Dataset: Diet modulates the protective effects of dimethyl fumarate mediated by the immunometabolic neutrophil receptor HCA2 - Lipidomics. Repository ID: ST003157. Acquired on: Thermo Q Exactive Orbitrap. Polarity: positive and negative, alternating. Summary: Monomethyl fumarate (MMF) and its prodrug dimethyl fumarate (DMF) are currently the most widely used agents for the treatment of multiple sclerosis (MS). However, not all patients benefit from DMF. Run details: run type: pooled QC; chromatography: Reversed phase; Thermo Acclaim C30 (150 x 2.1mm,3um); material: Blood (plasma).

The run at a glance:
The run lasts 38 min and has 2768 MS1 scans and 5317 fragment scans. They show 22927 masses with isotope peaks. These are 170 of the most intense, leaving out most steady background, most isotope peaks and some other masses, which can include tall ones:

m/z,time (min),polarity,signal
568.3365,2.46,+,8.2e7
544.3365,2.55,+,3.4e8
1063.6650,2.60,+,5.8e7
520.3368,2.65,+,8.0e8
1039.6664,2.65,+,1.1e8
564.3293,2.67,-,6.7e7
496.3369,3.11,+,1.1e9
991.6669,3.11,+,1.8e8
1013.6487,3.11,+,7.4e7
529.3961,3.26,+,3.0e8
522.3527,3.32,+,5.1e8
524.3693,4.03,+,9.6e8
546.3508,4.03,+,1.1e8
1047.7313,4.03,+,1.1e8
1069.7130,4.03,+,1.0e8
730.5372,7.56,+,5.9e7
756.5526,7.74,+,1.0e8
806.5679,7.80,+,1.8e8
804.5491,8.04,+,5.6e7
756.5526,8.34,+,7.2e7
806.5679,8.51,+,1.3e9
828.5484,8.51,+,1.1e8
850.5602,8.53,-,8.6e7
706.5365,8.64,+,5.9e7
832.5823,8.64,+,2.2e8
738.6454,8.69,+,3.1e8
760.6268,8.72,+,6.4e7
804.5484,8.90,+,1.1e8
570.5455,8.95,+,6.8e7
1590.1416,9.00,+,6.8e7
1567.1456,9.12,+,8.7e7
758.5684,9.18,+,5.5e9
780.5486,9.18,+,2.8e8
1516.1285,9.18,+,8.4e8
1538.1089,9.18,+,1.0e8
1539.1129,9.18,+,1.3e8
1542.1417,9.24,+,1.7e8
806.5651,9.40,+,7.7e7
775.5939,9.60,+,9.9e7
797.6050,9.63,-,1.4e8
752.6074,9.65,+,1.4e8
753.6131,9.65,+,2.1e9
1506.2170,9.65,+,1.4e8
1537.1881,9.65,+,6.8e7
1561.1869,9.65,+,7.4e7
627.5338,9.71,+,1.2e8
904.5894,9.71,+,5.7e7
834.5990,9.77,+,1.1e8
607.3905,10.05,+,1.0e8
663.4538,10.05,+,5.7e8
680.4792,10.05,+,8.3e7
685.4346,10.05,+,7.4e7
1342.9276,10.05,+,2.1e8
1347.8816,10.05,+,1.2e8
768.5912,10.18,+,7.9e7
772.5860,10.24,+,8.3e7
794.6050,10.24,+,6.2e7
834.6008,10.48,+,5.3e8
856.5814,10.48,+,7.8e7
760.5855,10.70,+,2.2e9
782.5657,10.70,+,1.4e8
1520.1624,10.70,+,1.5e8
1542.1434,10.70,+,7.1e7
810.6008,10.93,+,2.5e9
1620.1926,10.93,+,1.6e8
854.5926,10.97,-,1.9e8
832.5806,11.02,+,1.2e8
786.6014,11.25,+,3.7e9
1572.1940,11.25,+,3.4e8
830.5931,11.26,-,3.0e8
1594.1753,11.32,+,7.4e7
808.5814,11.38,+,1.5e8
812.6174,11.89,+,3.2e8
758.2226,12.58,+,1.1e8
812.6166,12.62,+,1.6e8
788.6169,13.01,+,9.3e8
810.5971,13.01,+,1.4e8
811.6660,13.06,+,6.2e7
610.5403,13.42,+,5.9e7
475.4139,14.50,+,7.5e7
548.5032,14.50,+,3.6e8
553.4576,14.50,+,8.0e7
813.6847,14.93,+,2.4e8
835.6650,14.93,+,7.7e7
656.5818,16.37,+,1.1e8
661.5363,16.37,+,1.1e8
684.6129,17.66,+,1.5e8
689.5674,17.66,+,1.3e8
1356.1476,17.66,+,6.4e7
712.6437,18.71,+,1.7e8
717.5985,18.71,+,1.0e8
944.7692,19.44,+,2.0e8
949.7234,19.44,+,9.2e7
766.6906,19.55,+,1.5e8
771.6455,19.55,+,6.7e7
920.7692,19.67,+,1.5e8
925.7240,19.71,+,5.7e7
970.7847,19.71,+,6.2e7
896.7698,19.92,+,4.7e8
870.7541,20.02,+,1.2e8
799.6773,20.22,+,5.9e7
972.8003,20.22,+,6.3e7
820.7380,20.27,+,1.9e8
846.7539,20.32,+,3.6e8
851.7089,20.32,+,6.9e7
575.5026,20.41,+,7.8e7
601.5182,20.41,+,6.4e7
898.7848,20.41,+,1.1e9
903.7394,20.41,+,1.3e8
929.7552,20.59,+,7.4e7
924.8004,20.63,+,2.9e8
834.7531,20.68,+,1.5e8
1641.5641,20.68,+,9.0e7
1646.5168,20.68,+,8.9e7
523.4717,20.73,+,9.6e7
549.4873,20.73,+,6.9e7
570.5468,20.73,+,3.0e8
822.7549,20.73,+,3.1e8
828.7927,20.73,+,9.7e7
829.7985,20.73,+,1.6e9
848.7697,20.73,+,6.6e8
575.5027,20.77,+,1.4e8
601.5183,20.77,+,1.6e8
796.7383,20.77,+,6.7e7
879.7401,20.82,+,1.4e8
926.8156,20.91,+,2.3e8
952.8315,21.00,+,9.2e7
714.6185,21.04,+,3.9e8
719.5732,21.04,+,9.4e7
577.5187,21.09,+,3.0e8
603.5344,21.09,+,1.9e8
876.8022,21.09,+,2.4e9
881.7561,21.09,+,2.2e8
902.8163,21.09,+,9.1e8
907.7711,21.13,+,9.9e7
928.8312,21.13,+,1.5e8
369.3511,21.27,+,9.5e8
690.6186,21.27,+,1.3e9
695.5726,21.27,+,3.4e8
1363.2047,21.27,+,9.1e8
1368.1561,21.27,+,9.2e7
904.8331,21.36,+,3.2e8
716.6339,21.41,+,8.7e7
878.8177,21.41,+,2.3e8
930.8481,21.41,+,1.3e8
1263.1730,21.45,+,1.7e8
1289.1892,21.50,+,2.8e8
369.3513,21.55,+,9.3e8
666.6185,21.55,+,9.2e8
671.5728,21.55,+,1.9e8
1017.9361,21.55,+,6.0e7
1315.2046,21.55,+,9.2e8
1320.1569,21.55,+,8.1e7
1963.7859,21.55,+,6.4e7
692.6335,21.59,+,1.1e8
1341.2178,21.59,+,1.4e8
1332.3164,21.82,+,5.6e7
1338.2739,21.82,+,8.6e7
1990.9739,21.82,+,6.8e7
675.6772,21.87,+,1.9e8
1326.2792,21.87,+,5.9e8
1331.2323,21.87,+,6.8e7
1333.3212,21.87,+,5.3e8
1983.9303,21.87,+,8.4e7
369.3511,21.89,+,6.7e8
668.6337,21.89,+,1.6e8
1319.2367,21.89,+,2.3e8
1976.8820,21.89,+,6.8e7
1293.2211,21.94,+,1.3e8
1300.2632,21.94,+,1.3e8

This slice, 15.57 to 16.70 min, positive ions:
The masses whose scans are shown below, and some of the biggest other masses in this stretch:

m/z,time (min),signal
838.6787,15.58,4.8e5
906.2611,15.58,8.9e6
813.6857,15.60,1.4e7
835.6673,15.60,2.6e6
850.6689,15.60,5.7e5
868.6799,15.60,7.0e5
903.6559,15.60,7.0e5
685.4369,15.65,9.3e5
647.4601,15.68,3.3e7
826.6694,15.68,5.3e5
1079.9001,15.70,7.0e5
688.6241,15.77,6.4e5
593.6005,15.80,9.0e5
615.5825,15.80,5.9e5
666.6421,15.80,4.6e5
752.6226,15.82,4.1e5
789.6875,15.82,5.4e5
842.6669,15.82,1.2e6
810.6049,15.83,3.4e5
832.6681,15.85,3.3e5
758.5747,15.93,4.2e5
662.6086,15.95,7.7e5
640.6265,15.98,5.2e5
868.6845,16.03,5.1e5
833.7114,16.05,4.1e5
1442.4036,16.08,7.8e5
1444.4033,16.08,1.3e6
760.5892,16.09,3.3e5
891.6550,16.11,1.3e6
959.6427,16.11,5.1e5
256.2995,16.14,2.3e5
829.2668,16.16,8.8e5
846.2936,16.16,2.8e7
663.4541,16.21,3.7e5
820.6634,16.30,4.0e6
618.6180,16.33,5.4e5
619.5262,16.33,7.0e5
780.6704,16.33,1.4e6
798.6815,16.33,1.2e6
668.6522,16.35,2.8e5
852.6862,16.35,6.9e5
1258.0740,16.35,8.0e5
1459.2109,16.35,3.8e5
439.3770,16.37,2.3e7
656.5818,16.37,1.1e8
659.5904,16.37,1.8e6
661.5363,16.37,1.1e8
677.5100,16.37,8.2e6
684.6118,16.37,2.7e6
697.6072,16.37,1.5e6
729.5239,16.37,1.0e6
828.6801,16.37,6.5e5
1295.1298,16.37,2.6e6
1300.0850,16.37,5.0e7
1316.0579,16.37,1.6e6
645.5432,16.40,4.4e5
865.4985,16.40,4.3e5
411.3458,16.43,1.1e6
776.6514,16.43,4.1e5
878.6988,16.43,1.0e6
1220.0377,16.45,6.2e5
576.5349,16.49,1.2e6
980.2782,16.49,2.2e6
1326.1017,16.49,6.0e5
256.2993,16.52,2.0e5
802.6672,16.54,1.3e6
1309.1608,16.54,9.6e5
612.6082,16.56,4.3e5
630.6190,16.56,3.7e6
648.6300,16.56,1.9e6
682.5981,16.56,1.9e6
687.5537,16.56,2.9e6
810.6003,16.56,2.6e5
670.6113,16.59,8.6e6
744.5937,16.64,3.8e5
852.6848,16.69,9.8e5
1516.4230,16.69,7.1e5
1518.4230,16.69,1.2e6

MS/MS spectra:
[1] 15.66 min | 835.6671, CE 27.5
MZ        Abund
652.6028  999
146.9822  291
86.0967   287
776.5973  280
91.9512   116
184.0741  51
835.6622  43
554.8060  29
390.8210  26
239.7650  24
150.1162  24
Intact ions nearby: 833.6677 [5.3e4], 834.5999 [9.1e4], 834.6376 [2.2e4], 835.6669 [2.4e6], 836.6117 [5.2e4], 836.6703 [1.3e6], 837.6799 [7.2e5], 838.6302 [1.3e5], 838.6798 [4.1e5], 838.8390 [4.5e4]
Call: Lipid SM 42:2;O2 (C47H93N2O6P, [M+Na]+); chains and positions are not fixed. Estimated probability 0.95.
Assigned peaks: 835.6622 C47H93N2NaO6P+ precursor | 776.5973 C44H84NNaO6P+ (C3H9N lost) | 146.9822 C2H5NaO4P+ | 86.0967 C5H12N+

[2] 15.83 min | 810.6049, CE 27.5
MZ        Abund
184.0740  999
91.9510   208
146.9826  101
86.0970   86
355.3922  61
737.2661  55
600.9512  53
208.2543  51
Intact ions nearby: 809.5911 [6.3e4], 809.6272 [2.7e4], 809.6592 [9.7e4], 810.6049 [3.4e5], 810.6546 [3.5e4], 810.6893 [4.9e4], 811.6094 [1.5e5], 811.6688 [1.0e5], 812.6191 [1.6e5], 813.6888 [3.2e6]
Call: C46H85NO8P+; most likely C46H84NO8P as [M+H]+. No structure assigned. Estimated probability 0.90. Likely class: Glycerophospholipids. A better scan would help confirm this.
Assigned peaks: 184.0740 C5H15NO4P+ | 86.0970 C5H12N+

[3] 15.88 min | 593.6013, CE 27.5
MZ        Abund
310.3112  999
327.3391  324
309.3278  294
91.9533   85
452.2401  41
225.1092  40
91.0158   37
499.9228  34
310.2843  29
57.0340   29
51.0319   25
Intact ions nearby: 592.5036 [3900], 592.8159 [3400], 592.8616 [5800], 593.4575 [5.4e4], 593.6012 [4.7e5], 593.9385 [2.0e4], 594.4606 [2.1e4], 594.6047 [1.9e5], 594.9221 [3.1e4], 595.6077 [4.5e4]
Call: Likely CCCCCCCCCCCCCCCCCC(=O)NCCNC(=O)CCCCCCCCCCCCCCCCC or a close isomer (C38H76N2O2, [M+H]+). Estimated probability 0.74.
Assigned peaks: 327.3391 C20H43N2O+ | 310.3112 C20H40NO+ | 309.3278 C20H41N2+

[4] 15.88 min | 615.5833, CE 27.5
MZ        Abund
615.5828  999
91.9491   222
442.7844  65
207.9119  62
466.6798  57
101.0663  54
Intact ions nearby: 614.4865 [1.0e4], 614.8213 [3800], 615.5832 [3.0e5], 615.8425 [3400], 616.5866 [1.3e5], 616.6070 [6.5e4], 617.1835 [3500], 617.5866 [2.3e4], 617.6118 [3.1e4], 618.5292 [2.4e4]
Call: Appears at about the same time as scan 3, and together they fit one molecule, C38H76N2O2, as [M+H]+ there and [M+Na]+ here. That would make the ion C38H76N2NaO2+.

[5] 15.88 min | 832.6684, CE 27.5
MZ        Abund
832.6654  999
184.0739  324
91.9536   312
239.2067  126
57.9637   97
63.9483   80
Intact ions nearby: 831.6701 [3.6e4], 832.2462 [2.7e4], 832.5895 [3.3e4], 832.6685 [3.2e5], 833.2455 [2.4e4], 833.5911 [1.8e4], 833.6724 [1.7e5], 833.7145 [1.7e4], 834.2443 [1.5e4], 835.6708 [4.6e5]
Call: Best ion formula, uncertain: C47H93NO8P+. The selected precursor is its M+2 isotope peak.

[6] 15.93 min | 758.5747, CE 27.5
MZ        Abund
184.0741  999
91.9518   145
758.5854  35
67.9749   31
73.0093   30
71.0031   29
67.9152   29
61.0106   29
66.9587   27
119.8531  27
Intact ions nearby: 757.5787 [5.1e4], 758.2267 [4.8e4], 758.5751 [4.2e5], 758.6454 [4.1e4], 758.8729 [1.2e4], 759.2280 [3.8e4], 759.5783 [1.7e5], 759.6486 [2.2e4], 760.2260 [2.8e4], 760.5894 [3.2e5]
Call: Likely the lipid PC 34:2 (C42H80NO8P, [M+H]+). A better scan would help confirm this. Estimated probability 0.88.
Assigned peaks: 184.0741 C5H15NO4P+

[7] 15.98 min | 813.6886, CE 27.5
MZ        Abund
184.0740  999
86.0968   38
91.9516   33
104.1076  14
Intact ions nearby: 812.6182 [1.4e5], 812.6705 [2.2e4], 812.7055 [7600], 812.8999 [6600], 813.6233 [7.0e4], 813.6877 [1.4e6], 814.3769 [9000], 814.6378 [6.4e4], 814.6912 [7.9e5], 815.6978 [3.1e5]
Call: This mass peaks at the same time as that of scan 1, and the two masses fit one molecule, C47H93N2O6P, as [M+Na]+ there and [M+H]+ here. That would make the ion C47H94N2O6P+.
Assigned peaks: 184.0740 C5H15NO4P+

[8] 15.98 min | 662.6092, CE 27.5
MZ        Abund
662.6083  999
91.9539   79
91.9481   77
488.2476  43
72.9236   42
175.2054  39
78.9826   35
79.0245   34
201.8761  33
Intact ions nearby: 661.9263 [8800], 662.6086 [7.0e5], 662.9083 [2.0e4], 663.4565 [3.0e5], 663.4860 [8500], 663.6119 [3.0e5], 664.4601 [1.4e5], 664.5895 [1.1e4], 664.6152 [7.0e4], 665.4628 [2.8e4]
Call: Ion formula C40H81NNaO4+; adduct and structure open. This ion alone may not settle the call.

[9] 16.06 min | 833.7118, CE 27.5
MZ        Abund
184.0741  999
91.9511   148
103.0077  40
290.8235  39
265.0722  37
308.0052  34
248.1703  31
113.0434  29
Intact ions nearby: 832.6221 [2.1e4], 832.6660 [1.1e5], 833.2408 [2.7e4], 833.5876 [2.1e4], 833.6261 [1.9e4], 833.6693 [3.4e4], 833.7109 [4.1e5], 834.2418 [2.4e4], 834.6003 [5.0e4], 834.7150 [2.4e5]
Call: C47H98N2O7P+; most likely C47H94NO7P as [M+NH4]+. No structure assigned. Estimated probability 0.72.
Assigned peaks: 184.0741 C5H15NO4P+

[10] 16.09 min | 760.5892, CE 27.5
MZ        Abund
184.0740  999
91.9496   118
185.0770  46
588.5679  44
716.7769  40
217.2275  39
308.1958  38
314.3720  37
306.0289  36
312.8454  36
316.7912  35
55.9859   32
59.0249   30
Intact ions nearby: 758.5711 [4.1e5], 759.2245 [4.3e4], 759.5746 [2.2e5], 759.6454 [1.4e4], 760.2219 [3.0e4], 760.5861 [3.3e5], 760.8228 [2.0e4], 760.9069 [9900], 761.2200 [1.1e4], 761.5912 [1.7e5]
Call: C42H83NO8P+; most likely C42H82NO8P as [M+H]+. No structure assigned. A better scan would help confirm this. Estimated probability 0.84.
Assigned peaks: 184.0740 C5H15NO4P+

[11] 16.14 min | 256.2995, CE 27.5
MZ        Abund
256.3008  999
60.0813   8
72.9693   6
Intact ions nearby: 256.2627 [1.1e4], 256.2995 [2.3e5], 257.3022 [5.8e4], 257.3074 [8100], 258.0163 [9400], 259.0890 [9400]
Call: Best ion formula, uncertain: C17H38N+. A better scan would help confirm this. Estimated probability 0.75.
Assigned peaks: 256.3008 C17H38N+ precursor | 60.0813 C3H10N+ (C14H28 lost)

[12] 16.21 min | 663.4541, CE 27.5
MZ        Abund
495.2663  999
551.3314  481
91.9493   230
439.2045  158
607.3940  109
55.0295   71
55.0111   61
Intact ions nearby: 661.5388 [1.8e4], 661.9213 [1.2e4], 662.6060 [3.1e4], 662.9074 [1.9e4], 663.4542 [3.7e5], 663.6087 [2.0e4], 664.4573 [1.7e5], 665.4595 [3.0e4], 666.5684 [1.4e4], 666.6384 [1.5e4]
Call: Likely Tris(2,4-di-tert-butylphenyl)phosphate, CC(C)(C)c1ccc(OP(=O)(Oc2ccc(C(C)(C)C)cc2C(C)(C)C)Oc2ccc(C(C)(C)C)cc2C(C)(C)C)c(C(C)(C)C)c1 or a close isomer (C42H63O4P, [M+H]+). Estimated probability 0.74.
Chance of each structure for C42H63O4P [M+H]+: Tris(2,4-di-tert-butylphenyl)phosphate, CC(C)(C)c1ccc(OP(=O)(Oc2ccc(C(C)(C)C)cc2C(C)(C)C)Oc2ccc(C(C)(C)C)cc2C(C)(C)C)c(C(C)(C)C)c1: 48% | tris(3,5-ditert-butylphenyl) phosphate, CC(C)(C)c1cc(OP(=O)(Oc2cc(C(C)(C)C)cc(C(C)(C)C)c2)Oc2cc(C(C)(C)C)cc(C(C)(C)C)c2)cc(C(C)(C)C)c1: 4% | not listed: 48%
Assigned peaks: 607.3940 C38H56O4P+ (C4H8 lost) | 551.3314 C34H48O4P+ (C8H16 lost) | 495.2663 C30H40O4P+ (C12H24 lost) | 439.2045 C26H32O4P+

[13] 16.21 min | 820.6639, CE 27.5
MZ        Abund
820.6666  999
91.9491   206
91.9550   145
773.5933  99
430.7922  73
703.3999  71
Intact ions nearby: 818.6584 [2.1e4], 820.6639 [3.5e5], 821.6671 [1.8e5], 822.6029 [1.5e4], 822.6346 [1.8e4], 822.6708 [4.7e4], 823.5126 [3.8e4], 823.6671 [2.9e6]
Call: Ion formula C47H91NNaO8+; adduct and structure open. This ion alone may not settle the call.

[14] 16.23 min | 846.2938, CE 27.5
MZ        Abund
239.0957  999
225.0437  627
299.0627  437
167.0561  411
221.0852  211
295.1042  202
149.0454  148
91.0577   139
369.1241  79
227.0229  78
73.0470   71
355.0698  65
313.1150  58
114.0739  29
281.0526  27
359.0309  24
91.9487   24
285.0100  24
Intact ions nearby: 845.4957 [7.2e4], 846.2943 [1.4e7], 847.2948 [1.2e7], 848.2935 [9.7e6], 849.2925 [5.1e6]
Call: Reads as siloxane background ion. Estimated probability 0.95.

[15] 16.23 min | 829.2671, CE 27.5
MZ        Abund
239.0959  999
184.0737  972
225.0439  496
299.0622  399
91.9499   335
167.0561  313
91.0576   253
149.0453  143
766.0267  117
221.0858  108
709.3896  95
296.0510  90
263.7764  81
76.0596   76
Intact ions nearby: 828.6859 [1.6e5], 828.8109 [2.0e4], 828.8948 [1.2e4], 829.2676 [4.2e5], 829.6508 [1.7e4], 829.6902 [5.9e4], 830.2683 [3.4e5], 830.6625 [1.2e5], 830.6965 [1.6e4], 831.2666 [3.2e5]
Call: Reads as siloxane background ion. Estimated probability 0.95.

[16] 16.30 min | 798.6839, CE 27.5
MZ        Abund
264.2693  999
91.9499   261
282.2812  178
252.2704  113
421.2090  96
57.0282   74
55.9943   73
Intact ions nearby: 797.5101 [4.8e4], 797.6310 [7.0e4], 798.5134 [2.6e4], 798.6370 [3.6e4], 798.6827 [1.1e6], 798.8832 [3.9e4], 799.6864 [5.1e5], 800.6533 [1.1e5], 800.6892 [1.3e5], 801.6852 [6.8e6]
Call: HexCer 18:1;O2/23:0, C47H91NO8, [M+H]+; hexosylceramide by its class-specific fragments.
Assigned peaks: 282.2812 C18H36NO+ | 264.2693 C18H34N+ | 252.2704 C17H34N+

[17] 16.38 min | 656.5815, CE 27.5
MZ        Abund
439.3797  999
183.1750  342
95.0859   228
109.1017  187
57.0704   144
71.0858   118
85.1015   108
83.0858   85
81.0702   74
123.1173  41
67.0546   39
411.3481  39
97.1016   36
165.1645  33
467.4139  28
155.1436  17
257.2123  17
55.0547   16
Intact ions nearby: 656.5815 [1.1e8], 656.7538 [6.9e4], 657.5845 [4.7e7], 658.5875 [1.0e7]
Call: triacylglycerol; TG 36:0; C39H74O6; [M+NH4]+.
Assigned peaks: 439.3797 C27H51O4+ | 183.1750 C12H23O+ | 123.1173 C9H15+ | 109.1017 C8H13+ | 95.0859 C7H11+ | 85.1015 C6H13+ | 83.0858 C6H11+ | 81.0702 C6H9+ | 71.0858 C5H11+ | 57.0704 C4H9+

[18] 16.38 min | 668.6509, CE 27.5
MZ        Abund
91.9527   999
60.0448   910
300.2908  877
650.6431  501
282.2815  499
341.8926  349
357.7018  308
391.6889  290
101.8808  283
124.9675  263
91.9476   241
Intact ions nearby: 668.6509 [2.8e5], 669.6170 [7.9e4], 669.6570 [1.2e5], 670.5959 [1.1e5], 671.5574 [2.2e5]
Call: Best ion formula, uncertain: C42H86NO4+. Estimated probability 0.72.
Assigned peaks: 650.6431 C42H84NO3+ (H2O lost) | 300.2908 C18H38NO2+ | 282.2815 C18H36NO+ | 60.0448 C2H6NO+

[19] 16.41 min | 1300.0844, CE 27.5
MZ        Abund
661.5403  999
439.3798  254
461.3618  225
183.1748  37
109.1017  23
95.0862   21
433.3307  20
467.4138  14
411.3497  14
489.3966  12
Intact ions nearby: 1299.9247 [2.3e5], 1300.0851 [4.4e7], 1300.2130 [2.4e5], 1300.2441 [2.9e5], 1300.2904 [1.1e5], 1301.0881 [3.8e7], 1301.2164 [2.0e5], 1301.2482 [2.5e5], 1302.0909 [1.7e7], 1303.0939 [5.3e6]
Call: Comes out with scan 17, and the two masses fit one molecule, C39H74O6, as [M+NH4]+ there and [2M+Na]+ here. So this ion is probably C78H148NaO12+.

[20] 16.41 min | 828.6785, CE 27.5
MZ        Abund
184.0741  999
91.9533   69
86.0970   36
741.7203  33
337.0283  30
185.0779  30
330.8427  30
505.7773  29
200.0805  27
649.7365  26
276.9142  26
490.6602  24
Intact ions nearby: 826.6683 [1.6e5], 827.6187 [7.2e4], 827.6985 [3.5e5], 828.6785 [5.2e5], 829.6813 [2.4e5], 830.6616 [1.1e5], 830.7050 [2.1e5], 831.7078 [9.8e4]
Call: C48H95NO7P+; most likely C48H94NO7P as [M+H]+. No structure assigned. Estimated probability 0.83.
Assigned peaks: 184.0741 C5H15NO4P+

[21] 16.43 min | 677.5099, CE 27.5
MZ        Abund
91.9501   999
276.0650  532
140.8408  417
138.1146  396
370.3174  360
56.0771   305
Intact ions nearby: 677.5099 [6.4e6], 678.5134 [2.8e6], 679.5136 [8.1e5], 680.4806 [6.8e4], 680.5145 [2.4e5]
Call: Elutes with scan 17, and together they fit one molecule, C39H74O6, as [M+NH4]+ there and [M+K]+ here. That would make the ion C39H74KO6+.

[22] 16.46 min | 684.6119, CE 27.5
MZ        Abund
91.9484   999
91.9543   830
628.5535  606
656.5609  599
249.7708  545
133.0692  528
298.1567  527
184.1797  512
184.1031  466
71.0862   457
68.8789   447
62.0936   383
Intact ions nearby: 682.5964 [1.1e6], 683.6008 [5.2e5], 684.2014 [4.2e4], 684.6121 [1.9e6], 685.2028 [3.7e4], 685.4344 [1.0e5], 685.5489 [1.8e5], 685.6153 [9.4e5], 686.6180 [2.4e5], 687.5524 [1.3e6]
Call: Best ion formula, uncertain: C41H82NO6+. A better scan would help confirm this. Some main peaks are unassigned, so the spectrum may be mixed.

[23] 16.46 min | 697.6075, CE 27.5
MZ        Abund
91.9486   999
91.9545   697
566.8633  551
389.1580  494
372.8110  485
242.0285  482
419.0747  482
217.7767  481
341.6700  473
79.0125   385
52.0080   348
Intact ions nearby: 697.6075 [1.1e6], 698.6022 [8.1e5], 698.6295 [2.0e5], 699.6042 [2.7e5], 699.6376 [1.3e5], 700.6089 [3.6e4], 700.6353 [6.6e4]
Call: Ion formula C41H81N2O6+; adduct and structure open. This ion alone may not settle the call. Some main peaks are unassigned, so the spectrum may be mixed.

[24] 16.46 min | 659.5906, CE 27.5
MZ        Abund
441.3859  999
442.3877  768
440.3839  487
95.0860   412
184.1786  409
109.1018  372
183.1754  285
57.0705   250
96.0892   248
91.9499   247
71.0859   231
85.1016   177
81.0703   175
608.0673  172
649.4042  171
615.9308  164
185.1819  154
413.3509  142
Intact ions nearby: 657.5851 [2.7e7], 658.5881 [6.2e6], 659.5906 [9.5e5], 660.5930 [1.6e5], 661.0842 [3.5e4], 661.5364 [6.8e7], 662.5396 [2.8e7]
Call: Best ion formula, uncertain: C41H80NaO4+. This ion alone may not settle the call. Some main peaks are unassigned, so the spectrum may be mixed.

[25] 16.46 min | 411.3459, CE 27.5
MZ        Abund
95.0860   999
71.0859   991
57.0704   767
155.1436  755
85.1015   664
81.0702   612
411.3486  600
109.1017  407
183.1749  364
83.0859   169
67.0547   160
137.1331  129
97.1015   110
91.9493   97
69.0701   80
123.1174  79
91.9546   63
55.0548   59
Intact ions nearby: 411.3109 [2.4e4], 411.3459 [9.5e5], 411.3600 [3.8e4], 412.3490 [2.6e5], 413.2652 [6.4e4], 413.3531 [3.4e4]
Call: Best ion formula, uncertain: C25H47O4+.
Assigned peaks: 411.3486 C25H47O4+ precursor | 183.1749 C12H23O+ | 155.1436 C10H19O+ | 137.1331 C10H17+ | 123.1174 C9H15+ | 109.1017 C8H13+ | 97.1015 C7H13+ | 95.0860 C7H11+ | 85.1015 C6H13+ | 83.0859 C6H11+ | 81.0702 C6H9+ | 71.0859 C5H11+ | 69.0701 C5H9+ | 67.0547 C5H7+ | 57.0704 C4H9+ | 55.0548 C4H7+

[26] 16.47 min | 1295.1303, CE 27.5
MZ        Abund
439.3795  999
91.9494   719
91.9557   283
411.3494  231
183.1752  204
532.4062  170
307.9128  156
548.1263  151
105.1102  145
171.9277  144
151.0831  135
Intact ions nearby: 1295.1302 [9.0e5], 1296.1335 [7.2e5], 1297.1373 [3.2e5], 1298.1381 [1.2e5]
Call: Comes out with scan 17, and the two masses fit one molecule, C39H74O6, as [M+NH4]+ there and [2M+NH4]+ here. So this ion is probably C78H152NO12+.

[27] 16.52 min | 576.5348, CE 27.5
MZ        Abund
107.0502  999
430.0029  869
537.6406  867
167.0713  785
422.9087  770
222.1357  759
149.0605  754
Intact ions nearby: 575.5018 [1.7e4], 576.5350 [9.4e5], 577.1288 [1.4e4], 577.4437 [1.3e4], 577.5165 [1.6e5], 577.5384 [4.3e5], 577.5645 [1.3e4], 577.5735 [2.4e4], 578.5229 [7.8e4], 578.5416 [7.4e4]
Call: Best ion formula, uncertain: C37H70NO3+. Some main peaks are unassigned, so the spectrum may be mixed.

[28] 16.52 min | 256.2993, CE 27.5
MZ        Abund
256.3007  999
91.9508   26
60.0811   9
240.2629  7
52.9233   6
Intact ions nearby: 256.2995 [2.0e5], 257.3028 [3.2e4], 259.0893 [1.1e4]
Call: Best ion formula, uncertain: C17H38N+.

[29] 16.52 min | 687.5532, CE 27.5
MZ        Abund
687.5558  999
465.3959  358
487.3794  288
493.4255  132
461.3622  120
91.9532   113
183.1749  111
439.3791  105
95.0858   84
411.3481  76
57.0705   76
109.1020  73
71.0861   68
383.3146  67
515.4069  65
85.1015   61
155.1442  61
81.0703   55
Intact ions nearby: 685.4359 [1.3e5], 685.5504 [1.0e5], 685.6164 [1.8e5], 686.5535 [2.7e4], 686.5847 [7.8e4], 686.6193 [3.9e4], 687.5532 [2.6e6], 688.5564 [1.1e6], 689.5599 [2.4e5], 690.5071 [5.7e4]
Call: C41H76NaO6+; most likely C41H76O6 as [M+Na]+. No structure assigned. Estimated probability 0.93. Likely class: Glycerolipids.
Assigned peaks: 687.5558 C41H76NaO6+ precursor | 515.4069 C31H56NaO4+ (C10H20O2 lost) | 487.3794 C29H52NaO4+ | 183.1749 C12H23O+ | 155.1442 C10H19O+ | 109.1020 C8H13+ | 95.0858 C7H11+ | 85.1015 C6H13+ | 81.0703 C6H9+ | 71.0861 C5H11+ | 57.0705 C4H9+

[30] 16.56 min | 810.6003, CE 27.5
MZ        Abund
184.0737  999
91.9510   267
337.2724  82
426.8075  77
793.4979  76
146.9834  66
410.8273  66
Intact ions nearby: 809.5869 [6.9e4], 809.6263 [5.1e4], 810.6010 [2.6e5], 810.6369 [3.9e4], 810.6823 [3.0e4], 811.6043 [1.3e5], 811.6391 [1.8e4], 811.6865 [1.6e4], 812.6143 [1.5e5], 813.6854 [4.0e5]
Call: C46H85NO8P+; most likely C46H84NO8P as [M+H]+. No structure assigned. Estimated probability 0.86.
Assigned peaks: 184.0737 C5H15NO4P+

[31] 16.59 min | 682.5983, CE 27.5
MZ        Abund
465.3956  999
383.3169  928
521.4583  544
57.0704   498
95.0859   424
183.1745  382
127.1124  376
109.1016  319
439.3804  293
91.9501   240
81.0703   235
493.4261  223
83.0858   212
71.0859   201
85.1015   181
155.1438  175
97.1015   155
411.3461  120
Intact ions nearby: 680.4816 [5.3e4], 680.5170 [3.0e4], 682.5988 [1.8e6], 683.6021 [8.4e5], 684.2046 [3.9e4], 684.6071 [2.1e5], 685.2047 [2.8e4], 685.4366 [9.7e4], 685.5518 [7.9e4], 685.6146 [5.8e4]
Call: Appears at about the same time as scan 29, and the two masses fit one molecule, C41H76O6, as [M+Na]+ there and [M+NH4]+ here. [M+NH4]+ of TG 38:1, C41H76O6 (rule-based lipid annotation). Sum composition; the individual chains are not resolved.
Assigned peaks: 521.4583 C33H61O4+ (C8H19NO2 lost) | 493.4261 C31H57O4+ (C10H23NO2 lost) | 465.3956 C29H53O4+ | 439.3804 C27H51O4+ | 411.3461 C25H47O4+ | 383.3169 C23H43O4+ | 183.1745 C12H23O+ | 155.1438 C10H19O+ | 127.1124 C8H15O+ | 109.1016 C8H13+ | 97.1015 C7H13+ | 95.0859 C7H11+ | 85.1015 C6H13+ | 83.0858 C6H11+ | 81.0703 C6H9+ | 71.0859 C5H11+ | 57.0704 C4H9+

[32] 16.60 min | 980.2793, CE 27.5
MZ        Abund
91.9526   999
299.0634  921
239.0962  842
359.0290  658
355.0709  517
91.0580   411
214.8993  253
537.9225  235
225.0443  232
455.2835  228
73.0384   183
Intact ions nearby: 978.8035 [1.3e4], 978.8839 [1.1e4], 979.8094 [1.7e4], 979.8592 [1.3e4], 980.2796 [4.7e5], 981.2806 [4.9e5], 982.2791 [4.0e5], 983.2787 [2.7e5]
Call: Reads as siloxane background ion. Estimated probability 0.95.

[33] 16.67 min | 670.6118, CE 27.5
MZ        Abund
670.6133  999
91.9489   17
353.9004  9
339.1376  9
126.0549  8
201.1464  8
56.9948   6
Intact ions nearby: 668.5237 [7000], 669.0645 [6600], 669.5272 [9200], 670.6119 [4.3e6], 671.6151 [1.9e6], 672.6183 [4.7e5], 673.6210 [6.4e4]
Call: Best ion formula, uncertain: C42H81NNaO3+. This ion alone may not settle the call.

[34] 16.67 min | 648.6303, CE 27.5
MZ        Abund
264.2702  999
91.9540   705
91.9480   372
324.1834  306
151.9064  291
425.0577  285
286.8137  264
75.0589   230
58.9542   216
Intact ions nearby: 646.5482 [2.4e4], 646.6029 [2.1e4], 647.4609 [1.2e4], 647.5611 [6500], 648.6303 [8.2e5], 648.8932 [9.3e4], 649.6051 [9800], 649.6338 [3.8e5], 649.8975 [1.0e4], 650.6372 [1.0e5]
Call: Likely the lipid Cer 42:1;O3 (C42H83NO4, [M+H-H2O]+). Some main peaks are unassigned, so the spectrum may be mixed.

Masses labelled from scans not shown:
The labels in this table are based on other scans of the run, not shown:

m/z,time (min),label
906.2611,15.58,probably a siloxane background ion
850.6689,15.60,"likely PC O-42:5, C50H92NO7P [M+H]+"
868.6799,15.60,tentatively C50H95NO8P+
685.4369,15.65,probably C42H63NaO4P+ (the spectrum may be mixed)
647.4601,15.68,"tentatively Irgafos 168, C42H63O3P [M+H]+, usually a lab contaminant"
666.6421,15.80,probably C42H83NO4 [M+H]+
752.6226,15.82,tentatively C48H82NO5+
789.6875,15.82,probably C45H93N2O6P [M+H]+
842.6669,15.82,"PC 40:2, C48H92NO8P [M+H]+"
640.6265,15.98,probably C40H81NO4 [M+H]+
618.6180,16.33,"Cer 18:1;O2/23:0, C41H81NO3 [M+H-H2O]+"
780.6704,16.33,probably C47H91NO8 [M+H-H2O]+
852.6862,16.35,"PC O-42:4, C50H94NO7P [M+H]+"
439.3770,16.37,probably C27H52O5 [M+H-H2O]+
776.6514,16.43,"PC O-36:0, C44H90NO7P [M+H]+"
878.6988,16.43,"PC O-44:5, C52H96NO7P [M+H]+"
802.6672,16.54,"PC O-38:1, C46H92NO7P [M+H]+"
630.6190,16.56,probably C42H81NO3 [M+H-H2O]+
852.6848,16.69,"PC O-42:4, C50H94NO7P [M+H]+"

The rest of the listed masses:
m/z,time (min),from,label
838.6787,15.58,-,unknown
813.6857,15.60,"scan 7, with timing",probably [M+H]+ of the molecule that gives 835.6673 (SM 42:2;O2)
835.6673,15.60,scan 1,"SM 42:2;O2, C47H93N2O6P [M+Na]+"
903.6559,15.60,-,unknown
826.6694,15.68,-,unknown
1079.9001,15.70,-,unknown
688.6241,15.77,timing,probably [M+Na]+ of the molecule that gives 666.6421 (C42H83NO4)
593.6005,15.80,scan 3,"likely CCCCCCCCCCCCCCCCCC(=O)NCCNC(=O)CCCCCCCCCCCCCCCCC or an isomer, C38H76N2O2 [M+H]+, usually a lab contaminant"
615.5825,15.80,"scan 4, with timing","probably [M+Na]+ of the molecule that gives 593.6005 (C38H76N2O2), usually a lab contaminant"
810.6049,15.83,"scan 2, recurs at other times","probably C46H84NO8P [M+H]+ (perhaps background, or a peak's tail)"
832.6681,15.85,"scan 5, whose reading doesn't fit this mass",unknown
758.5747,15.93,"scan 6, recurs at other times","likely PC 34:2, C42H80NO8P [M+H]+ (perhaps background, or a peak's tail)"
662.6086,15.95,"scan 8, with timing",probably [M+Na]+ of the molecule that gives 640.6265 (C40H81NO4)
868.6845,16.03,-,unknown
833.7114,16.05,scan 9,probably C47H94NO7P [M+NH4]+
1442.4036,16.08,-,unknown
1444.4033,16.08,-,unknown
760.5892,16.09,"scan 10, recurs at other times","probably C42H82NO8P [M+H]+ (perhaps background, or a peak's tail)"
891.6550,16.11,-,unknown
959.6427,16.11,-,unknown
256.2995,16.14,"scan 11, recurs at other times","tentatively C17H38N+ (perhaps background, or a peak's tail)"
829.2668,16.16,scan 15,probably a siloxane background ion
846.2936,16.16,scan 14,probably a siloxane background ion
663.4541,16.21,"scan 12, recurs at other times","likely Tris(2,4-di-tert-butylphenyl)phosphate or an isomer, C42H63O4P [M+H]+, usually a lab contaminant (perhaps background, or a peak's tail)"
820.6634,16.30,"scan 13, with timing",probably [M+Na]+ of the molecule that gives 798.6815 (HexCer 18:1;O2/23:0)
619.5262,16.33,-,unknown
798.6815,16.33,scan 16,"HexCer 18:1;O2/23:0, C47H91NO8 [M+H]+"
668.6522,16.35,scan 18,tentatively C42H86NO4+
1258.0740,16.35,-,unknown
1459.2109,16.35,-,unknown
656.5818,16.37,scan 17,"TG 36:0, C39H74O6 [M+NH4]+"
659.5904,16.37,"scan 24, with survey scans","probably an isotope peak of 656.5818, and not the ion that its scan alone suggests"
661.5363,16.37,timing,probably [M+Na]+ of the molecule that gives 656.5818 (TG 36:0)
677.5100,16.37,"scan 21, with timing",probably [M+K]+ of the molecule that gives 656.5818 (TG 36:0)
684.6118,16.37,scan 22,tentatively C41H82NO6+ (the spectrum may be mixed)
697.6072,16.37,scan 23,probably C41H81N2O6+ (the spectrum may be mixed)
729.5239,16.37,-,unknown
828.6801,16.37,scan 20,probably C48H94NO7P [M+H]+
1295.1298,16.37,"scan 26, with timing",probably [2M+NH4]+ of the molecule that gives 656.5818 (TG 36:0)
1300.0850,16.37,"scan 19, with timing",probably [2M+Na]+ of the molecule that gives 656.5818 (TG 36:0)
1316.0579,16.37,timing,probably [2M+K]+ of the molecule that gives 656.5818 (TG 36:0)
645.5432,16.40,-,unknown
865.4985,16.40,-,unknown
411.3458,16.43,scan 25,tentatively C25H47O4+
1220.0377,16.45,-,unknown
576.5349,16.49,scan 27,tentatively C37H70NO3+ (the spectrum may be mixed)
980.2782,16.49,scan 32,probably a siloxane background ion
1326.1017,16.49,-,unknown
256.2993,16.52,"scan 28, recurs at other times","tentatively C17H38N+ (perhaps background, or a peak's tail)"
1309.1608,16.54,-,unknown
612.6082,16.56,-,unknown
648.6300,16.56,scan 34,"likely Cer 42:1;O3, C42H83NO4 [M+H-H2O]+ (the spectrum may be mixed)"
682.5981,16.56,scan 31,"TG 38:1, C41H76O6 [M+NH4]+"
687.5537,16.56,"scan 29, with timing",probably [M+Na]+ of the molecule that gives 682.5981 (TG 38:1)
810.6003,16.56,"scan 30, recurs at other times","probably C46H84NO8P [M+H]+ (perhaps background, or a peak's tail)"
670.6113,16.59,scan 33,tentatively C42H81NNaO3+
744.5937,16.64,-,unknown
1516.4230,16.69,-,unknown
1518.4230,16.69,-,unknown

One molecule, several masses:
- At 15.60 min, 2 masses probably come from one molecule, SM 42:2;O2 (C47H93N2O6P): 835.6673 [M+Na]+ and 813.6857 [M+H]+.
- At 15.80 min, 2 masses probably come from one molecule, likely CCCCCCCCCCCCCCCCCC(=O)NCCNC(=O)CCCCCCCCCCCCCCCCC or an isomer (C38H76N2O2), usually a lab contaminant: 593.6005 [M+H]+ and 615.5825 [M+Na]+.
- At 15.80 min, 2 masses probably come from one molecule, C42H83NO4: 666.6421 [M+H]+ and 688.6241 [M+Na]+.
- At 15.98 min, 2 masses probably come from one molecule, C40H81NO4: 640.6265 [M+H]+ and 662.6086 [M+Na]+.
- At 16.33 min, 2 masses probably come from one molecule, HexCer 18:1;O2/23:0 (C47H91NO8): 798.6815 [M+H]+ and 820.6634 [M+Na]+.
- At 16.37 min, 6 masses probably come from one molecule, TG 36:0 (C39H74O6): 656.5818 [M+NH4]+, 661.5363 [M+Na]+, 677.5100 [M+K]+, 1300.0850 [2M+Na]+, 1295.1298 [2M+NH4]+ and 1316.0579 [2M+K]+.
- At 16.56 min, 2 masses probably come from one molecule, TG 38:1 (C41H76O6): 682.5981 [M+NH4]+ and 687.5537 [M+Na]+.